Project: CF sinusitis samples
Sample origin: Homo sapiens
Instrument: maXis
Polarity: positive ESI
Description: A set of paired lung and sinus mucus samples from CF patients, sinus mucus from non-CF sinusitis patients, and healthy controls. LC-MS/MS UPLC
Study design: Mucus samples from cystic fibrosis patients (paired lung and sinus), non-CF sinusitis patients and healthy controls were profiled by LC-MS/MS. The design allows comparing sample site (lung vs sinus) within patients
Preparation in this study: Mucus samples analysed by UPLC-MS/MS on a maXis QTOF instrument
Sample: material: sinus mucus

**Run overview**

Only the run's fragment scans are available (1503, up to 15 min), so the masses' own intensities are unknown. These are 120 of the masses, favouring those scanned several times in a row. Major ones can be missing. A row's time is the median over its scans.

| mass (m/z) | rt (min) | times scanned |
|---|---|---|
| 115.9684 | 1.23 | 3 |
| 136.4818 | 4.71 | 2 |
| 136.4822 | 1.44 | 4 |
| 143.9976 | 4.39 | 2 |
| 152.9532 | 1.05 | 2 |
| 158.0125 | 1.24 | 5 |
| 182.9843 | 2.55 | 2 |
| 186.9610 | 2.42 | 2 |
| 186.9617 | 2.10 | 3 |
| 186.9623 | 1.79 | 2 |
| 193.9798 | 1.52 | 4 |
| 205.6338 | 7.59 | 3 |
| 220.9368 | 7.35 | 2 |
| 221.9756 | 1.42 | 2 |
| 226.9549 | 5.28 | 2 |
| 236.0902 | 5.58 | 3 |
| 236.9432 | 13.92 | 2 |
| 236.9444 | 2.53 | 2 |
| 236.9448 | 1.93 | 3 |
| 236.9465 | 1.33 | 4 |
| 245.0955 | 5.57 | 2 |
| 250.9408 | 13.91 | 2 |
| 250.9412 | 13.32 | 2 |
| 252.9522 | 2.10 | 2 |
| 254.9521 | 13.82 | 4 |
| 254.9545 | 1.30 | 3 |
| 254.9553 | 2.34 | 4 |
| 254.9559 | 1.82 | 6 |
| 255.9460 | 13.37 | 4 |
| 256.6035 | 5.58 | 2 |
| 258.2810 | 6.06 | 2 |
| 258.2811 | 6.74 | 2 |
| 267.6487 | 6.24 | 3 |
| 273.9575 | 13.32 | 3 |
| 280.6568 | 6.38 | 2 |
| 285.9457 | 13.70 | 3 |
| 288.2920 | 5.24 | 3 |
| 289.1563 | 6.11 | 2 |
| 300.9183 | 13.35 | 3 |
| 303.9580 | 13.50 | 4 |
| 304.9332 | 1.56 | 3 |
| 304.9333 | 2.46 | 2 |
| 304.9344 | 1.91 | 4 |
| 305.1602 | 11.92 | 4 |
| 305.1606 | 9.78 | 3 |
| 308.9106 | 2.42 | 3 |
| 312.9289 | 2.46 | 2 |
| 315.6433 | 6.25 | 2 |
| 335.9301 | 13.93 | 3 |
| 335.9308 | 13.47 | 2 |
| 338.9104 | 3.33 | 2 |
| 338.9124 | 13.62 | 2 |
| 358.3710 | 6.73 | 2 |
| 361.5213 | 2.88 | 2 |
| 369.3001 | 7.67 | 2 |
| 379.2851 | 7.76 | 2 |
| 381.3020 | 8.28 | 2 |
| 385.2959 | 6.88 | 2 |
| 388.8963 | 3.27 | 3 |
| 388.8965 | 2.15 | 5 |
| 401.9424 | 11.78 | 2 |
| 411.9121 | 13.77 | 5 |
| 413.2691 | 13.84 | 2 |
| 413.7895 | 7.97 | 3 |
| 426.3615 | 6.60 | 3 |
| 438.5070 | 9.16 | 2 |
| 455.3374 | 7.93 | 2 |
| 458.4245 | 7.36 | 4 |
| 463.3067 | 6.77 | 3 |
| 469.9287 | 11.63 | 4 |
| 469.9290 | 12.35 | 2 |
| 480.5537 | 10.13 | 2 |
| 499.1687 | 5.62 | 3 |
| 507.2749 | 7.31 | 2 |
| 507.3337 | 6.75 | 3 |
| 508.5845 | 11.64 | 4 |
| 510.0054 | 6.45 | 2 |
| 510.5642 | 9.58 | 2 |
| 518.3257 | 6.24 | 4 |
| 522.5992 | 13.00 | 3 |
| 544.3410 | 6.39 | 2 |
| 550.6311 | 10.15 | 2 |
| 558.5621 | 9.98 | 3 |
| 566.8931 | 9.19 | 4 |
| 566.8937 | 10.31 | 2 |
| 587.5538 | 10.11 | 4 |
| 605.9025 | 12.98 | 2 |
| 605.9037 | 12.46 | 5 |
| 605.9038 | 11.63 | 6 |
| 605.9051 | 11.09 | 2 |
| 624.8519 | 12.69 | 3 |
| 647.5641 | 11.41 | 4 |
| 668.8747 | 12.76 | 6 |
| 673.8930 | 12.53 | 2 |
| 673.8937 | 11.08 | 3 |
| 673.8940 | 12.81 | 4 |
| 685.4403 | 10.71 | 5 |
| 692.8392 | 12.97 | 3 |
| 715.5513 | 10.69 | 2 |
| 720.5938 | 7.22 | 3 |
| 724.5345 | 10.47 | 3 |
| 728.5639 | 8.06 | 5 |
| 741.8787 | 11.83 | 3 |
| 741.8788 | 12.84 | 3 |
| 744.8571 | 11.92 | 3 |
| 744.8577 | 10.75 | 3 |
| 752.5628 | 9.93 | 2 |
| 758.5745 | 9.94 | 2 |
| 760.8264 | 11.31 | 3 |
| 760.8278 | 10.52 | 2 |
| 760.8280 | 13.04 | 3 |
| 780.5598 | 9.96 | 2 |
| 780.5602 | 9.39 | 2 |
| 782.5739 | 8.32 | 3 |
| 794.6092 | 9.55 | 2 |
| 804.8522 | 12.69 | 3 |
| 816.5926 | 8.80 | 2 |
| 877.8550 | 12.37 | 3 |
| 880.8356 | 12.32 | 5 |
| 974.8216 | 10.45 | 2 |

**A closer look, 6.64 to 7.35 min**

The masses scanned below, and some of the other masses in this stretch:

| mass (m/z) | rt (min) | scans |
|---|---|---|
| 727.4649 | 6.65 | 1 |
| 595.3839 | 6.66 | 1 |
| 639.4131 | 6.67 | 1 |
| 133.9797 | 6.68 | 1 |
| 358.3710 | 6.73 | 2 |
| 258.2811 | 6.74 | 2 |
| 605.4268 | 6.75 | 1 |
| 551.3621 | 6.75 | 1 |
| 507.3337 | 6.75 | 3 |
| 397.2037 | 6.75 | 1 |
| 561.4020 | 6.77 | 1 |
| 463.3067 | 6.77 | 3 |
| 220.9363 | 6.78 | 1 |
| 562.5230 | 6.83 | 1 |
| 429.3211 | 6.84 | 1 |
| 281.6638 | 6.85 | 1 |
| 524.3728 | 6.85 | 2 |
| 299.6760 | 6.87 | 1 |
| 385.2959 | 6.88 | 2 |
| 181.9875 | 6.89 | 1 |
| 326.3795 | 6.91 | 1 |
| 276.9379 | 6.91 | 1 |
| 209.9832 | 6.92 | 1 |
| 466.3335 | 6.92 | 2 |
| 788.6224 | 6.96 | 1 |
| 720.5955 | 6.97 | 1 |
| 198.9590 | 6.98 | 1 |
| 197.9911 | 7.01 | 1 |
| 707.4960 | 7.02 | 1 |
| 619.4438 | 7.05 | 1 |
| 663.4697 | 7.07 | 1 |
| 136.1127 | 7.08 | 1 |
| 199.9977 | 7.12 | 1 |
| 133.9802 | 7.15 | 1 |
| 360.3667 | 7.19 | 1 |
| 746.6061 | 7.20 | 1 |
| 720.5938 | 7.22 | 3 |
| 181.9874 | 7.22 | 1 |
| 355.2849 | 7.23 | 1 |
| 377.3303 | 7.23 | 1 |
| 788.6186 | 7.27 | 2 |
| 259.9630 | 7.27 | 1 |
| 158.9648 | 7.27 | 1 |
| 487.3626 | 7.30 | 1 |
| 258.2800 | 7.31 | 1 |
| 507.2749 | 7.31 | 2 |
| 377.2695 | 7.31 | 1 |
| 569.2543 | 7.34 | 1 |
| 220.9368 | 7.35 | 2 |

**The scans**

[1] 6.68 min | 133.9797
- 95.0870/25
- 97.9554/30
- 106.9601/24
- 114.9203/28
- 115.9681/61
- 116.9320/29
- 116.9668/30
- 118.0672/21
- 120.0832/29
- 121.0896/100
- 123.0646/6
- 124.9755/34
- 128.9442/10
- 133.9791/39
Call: Reads as inorganic or metal-containing ion. This scan alone may not settle the call.

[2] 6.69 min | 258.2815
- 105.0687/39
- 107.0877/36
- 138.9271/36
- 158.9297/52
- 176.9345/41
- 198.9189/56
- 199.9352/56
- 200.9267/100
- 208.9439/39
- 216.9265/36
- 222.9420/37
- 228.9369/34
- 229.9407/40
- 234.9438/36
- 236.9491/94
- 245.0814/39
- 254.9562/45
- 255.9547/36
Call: Best ion formula, uncertain: C16H36NO+. Some main peaks are unassigned, so the spectrum may be mixed.

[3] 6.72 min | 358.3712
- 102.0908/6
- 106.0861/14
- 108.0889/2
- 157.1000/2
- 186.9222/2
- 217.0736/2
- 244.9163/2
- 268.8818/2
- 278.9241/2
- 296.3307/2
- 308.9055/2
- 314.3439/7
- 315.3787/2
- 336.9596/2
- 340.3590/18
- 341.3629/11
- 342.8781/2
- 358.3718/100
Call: Composition C22H48NO2+; not identified further.
Peaks:
  358.3718 C22H48NO2+ (precursor)
  340.3590 C22H46NO+ loss of H2O
  314.3439 C20H44NO+ loss of C2H4O
  106.0861 C4H12NO2+

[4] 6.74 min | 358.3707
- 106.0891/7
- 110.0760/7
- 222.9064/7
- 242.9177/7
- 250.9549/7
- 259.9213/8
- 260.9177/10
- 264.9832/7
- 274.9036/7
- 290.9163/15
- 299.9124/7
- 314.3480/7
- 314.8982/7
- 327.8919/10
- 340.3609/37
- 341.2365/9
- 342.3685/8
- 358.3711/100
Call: Composition C22H48NO2+; not identified further.

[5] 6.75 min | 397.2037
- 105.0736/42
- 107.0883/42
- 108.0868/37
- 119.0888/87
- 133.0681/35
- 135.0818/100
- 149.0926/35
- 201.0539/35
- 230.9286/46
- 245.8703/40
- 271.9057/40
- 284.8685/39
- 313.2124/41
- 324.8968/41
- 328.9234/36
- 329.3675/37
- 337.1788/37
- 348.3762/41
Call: Best ion formula, uncertain: C24H29O5+. Some main peaks are unassigned, so the spectrum may be mixed.

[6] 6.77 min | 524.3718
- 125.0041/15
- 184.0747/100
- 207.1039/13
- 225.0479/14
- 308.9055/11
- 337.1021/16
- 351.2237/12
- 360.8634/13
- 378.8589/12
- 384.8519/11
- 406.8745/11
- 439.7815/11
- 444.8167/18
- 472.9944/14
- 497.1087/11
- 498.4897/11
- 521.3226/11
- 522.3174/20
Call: Best ion formula, uncertain: C26H55NO7P+. This scan alone may not settle the call. Some main peaks are unassigned, so the spectrum may be mixed.

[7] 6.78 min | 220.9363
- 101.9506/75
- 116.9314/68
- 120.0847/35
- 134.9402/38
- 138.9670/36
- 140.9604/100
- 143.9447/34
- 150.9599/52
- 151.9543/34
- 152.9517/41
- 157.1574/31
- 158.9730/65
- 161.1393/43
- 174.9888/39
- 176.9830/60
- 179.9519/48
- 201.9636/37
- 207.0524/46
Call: Reads as inorganic or metal-containing ion.

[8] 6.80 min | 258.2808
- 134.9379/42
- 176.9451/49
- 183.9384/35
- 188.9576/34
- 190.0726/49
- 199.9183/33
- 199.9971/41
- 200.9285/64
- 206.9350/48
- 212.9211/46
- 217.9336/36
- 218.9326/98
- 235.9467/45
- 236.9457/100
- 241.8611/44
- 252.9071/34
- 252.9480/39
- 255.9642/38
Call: Best ion formula, uncertain: C16H36NO+. Some main peaks are unassigned, so the spectrum may be mixed.

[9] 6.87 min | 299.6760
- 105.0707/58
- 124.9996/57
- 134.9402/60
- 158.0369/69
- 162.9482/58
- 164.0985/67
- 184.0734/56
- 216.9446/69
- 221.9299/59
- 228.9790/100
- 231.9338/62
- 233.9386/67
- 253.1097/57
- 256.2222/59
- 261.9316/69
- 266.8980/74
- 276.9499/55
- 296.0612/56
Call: Reads as inorganic or metal-containing ion.

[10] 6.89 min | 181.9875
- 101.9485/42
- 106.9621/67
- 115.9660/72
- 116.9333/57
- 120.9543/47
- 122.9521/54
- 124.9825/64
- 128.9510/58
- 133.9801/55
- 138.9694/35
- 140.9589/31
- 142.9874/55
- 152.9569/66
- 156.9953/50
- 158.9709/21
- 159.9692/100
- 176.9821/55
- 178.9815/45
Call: Reads as inorganic or metal-containing ion.

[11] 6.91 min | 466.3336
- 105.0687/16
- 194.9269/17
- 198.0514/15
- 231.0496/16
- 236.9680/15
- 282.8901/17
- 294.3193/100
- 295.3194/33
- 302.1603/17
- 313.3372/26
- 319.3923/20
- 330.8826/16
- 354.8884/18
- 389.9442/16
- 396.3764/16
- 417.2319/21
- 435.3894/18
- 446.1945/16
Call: Best ion formula, uncertain: C23H49NO6P+. Some main peaks are unassigned, so the spectrum may be mixed.

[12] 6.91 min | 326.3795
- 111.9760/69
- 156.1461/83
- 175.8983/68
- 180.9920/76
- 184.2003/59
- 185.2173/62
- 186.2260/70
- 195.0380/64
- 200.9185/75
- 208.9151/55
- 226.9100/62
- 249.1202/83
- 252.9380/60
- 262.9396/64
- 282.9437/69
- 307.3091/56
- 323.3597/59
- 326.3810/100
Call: Best ion formula, uncertain: C22H48N+. This scan alone may not settle the call. Some main peaks are unassigned, so the spectrum may be mixed.

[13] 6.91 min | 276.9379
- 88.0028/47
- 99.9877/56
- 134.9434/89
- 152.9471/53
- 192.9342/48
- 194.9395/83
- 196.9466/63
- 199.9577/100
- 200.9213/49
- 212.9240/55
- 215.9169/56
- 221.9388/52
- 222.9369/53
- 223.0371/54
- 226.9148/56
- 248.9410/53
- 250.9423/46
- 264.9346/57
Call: Reads as inorganic or metal-containing ion.

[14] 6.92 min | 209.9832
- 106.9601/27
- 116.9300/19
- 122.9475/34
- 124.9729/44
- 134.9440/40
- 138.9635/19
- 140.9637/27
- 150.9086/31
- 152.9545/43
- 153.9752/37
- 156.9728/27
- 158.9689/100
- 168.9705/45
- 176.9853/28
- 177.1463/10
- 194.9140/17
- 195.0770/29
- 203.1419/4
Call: Reads as inorganic or metal-containing ion.

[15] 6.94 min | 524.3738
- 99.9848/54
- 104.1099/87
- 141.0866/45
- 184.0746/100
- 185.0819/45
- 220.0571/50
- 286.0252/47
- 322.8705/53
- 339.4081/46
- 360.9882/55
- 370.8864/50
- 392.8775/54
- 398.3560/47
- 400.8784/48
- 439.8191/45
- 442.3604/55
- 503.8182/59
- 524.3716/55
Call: Best ion formula, uncertain: C26H55NO7P+. Some main peaks are unassigned, so the spectrum may be mixed.

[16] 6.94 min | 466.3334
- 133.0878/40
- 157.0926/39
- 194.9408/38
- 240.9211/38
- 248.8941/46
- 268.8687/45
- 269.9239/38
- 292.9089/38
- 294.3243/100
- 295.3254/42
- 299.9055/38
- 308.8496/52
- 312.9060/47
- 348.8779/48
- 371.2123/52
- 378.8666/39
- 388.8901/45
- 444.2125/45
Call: Best ion formula, uncertain: C23H49NO6P+. This scan alone may not settle the call. Some main peaks are unassigned, so the spectrum may be mixed.

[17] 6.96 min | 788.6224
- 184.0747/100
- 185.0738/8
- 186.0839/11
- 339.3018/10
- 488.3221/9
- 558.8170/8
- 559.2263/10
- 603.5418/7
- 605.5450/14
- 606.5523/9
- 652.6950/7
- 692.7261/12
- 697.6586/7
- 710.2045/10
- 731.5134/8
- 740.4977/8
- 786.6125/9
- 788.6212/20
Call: PC 36:1, C44H86NO8P, [M+H]+; phosphatidylcholine by its class-specific fragments.
Peaks:
  788.6212 C44H87NO8P+ (precursor)
  184.0747 C5H15NO4P+

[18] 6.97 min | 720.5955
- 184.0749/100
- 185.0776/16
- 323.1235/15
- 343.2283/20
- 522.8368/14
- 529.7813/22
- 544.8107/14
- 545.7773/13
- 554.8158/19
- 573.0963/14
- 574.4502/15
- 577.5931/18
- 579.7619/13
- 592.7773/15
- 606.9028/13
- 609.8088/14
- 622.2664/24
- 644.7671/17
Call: [M+H]+ of PC O-32:0, C40H82NO7P (rule-based lipid annotation).
Peaks:
  577.5931 C39H77O2+
  343.2283 C22H31O3+
  184.0749 C5H15NO4P+

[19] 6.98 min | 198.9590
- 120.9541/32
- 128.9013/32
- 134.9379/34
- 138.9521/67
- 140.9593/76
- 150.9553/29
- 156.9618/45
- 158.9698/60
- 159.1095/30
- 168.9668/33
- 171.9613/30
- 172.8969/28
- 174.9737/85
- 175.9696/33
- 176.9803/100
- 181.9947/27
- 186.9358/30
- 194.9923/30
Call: Reads as inorganic or metal-containing ion.

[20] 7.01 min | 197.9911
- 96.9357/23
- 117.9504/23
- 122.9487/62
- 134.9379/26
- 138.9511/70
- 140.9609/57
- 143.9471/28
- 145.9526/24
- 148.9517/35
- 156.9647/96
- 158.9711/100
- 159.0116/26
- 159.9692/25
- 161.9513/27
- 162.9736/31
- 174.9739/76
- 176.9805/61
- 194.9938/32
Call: Reads as inorganic or metal-containing ion.

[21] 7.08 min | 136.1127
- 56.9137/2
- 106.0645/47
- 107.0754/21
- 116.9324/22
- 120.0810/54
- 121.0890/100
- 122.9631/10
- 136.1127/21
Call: Composition C9H14N+; not identified further. This scan alone may not settle the call.
Peaks:
  136.1127 C9H14N+ (precursor)
  121.0890 C8H11N+•
  120.0810 C8H10N+ loss of CH4

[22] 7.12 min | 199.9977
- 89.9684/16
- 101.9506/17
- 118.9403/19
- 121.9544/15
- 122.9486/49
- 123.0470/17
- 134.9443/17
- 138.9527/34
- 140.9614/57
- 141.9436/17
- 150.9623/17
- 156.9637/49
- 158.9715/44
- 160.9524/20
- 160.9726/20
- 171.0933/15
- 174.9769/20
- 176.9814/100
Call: Reads as inorganic or metal-containing ion.

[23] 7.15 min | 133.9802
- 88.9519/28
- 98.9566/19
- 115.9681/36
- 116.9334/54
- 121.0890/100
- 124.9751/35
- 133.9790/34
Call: Reads as inorganic or metal-containing ion.

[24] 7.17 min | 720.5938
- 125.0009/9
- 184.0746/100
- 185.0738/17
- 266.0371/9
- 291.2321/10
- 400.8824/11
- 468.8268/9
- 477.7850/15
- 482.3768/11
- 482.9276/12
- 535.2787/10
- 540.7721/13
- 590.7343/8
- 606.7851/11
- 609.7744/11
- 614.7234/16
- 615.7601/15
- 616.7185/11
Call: Lipid: PC O-32:0 (C40H82NO7P, [M+H]+).
Peaks:
  291.2321 C19H31O2+
  184.0746 C5H15NO4P+
  125.0009 C2H6O4P+

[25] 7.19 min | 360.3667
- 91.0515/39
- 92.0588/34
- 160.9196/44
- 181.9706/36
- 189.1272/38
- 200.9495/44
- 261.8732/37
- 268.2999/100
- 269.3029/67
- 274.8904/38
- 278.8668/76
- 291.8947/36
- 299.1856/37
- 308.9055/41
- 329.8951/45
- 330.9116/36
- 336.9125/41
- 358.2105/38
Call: Composition C25H46N+; not identified further. This scan alone may not settle the call. Some main peaks are unassigned, so the spectrum may be mixed.

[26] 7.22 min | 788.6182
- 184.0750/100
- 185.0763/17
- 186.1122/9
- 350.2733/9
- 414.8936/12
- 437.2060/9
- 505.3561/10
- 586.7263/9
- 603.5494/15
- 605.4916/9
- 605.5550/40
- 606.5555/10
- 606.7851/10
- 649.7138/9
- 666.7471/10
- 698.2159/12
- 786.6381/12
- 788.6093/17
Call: A weak lead: PC 36:1, C44H86NO8P, [M+H]+. This scan alone may not settle the call.
Peaks:
  605.5550 C39H73O4+
  605.4916 C34H70O6P+
  603.5494 C36H76O4P+
  184.0750 C5H15NO4P+

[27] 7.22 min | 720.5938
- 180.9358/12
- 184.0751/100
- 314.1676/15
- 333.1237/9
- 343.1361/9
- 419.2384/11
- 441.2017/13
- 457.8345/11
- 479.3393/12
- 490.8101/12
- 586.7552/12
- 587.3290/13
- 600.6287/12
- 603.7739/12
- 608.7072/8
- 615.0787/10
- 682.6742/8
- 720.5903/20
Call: [M+H]+ of PC O-32:0, C40H82NO7P (rule-based lipid annotation).
Peaks:
  720.5903 C40H83NO7P+ (precursor)
  184.0751 C5H15NO4P+

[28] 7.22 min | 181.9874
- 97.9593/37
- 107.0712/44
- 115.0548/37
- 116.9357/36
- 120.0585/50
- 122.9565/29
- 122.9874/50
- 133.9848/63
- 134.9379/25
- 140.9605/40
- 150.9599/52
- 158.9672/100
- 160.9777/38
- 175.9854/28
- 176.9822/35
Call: Reads as inorganic or metal-containing ion.

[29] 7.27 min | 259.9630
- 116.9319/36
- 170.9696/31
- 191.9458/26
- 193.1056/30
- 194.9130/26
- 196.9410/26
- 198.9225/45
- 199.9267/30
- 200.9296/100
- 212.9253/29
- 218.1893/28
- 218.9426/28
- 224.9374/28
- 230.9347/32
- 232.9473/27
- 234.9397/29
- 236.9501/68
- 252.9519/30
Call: Reads as inorganic or metal-containing ion.

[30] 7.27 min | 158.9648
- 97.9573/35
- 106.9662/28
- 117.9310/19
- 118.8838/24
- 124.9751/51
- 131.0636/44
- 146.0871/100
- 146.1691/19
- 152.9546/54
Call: Reads as salt cluster ion.

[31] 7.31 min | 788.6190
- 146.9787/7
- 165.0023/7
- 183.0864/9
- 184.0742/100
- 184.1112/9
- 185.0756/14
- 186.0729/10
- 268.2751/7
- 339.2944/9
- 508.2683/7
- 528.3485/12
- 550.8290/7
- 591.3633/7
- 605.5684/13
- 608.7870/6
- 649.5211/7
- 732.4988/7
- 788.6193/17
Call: Likely the lipid PC 36:1 (C44H86NO8P, [M+H]+).
Peaks:
  788.6193 C44H87NO8P+ (precursor)
  649.5211 C36H74O7P+
  184.1112 C6H19NO3P+
  184.0742 C5H15NO4P+

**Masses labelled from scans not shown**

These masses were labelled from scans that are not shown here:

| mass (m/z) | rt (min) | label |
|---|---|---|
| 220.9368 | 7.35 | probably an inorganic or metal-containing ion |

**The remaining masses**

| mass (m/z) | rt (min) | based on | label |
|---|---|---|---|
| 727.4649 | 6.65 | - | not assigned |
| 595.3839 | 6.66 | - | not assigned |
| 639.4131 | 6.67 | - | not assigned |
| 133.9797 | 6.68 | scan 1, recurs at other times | probably an inorganic or metal-containing ion (perhaps background, or a peak's tail) |
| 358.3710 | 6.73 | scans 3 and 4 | C22H48NO2+ |
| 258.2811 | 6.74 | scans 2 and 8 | tentatively C16H36NO+ (the spectrum may be mixed) |
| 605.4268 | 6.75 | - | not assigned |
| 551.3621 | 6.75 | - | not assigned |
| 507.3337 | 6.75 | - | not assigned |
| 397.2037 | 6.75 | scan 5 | tentatively C24H29O5+ (the spectrum may be mixed) |
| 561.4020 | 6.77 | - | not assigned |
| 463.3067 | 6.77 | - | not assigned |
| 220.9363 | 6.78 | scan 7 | probably an inorganic or metal-containing ion |
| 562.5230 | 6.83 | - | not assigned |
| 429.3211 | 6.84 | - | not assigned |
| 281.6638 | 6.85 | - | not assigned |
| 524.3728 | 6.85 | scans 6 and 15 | tentatively C26H55NO7P+ (the spectrum may be mixed) |
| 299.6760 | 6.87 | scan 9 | probably an inorganic or metal-containing ion |
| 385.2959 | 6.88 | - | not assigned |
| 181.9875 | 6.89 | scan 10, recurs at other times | probably an inorganic or metal-containing ion (perhaps background, or a peak's tail) |
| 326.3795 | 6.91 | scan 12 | tentatively C22H48N+ (the spectrum may be mixed) |
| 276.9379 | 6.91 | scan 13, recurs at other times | probably an inorganic or metal-containing ion (perhaps background, or a peak's tail) |
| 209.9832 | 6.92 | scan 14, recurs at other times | probably an inorganic or metal-containing ion (perhaps background, or a peak's tail) |
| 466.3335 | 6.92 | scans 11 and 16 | tentatively C23H49NO6P+ (the spectrum may be mixed) |
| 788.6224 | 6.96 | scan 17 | PC 36:1, C44H86NO8P [M+H]+ |
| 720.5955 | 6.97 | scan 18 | PC O-32:0, C40H82NO7P [M+H]+ |
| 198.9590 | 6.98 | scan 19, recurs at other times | probably an inorganic or metal-containing ion (perhaps background, or a peak's tail) |
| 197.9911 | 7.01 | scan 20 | probably an inorganic or metal-containing ion |
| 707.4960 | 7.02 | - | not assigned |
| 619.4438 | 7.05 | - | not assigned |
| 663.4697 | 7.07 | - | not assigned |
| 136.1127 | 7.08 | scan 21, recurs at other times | probably C9H14N+ (perhaps background, or a peak's tail) |
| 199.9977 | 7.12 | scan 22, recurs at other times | probably an inorganic or metal-containing ion (perhaps background, or a peak's tail) |
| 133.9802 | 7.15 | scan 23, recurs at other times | probably an inorganic or metal-containing ion (perhaps background, or a peak's tail) |
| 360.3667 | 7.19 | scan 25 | probably C25H46N+ (the spectrum may be mixed) |
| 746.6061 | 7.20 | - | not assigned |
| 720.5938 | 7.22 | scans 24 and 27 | PC O-32:0, C40H82NO7P [M+H]+ |
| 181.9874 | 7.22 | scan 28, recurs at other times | probably an inorganic or metal-containing ion (perhaps background, or a peak's tail) |
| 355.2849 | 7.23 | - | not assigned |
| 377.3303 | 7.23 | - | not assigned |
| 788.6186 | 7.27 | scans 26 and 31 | likely PC 36:1, C44H86NO8P [M+H]+ |
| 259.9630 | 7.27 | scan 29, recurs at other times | probably an inorganic or metal-containing ion (perhaps background, or a peak's tail) |
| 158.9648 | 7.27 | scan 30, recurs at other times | probably a salt cluster ion (perhaps background, or a peak's tail) |
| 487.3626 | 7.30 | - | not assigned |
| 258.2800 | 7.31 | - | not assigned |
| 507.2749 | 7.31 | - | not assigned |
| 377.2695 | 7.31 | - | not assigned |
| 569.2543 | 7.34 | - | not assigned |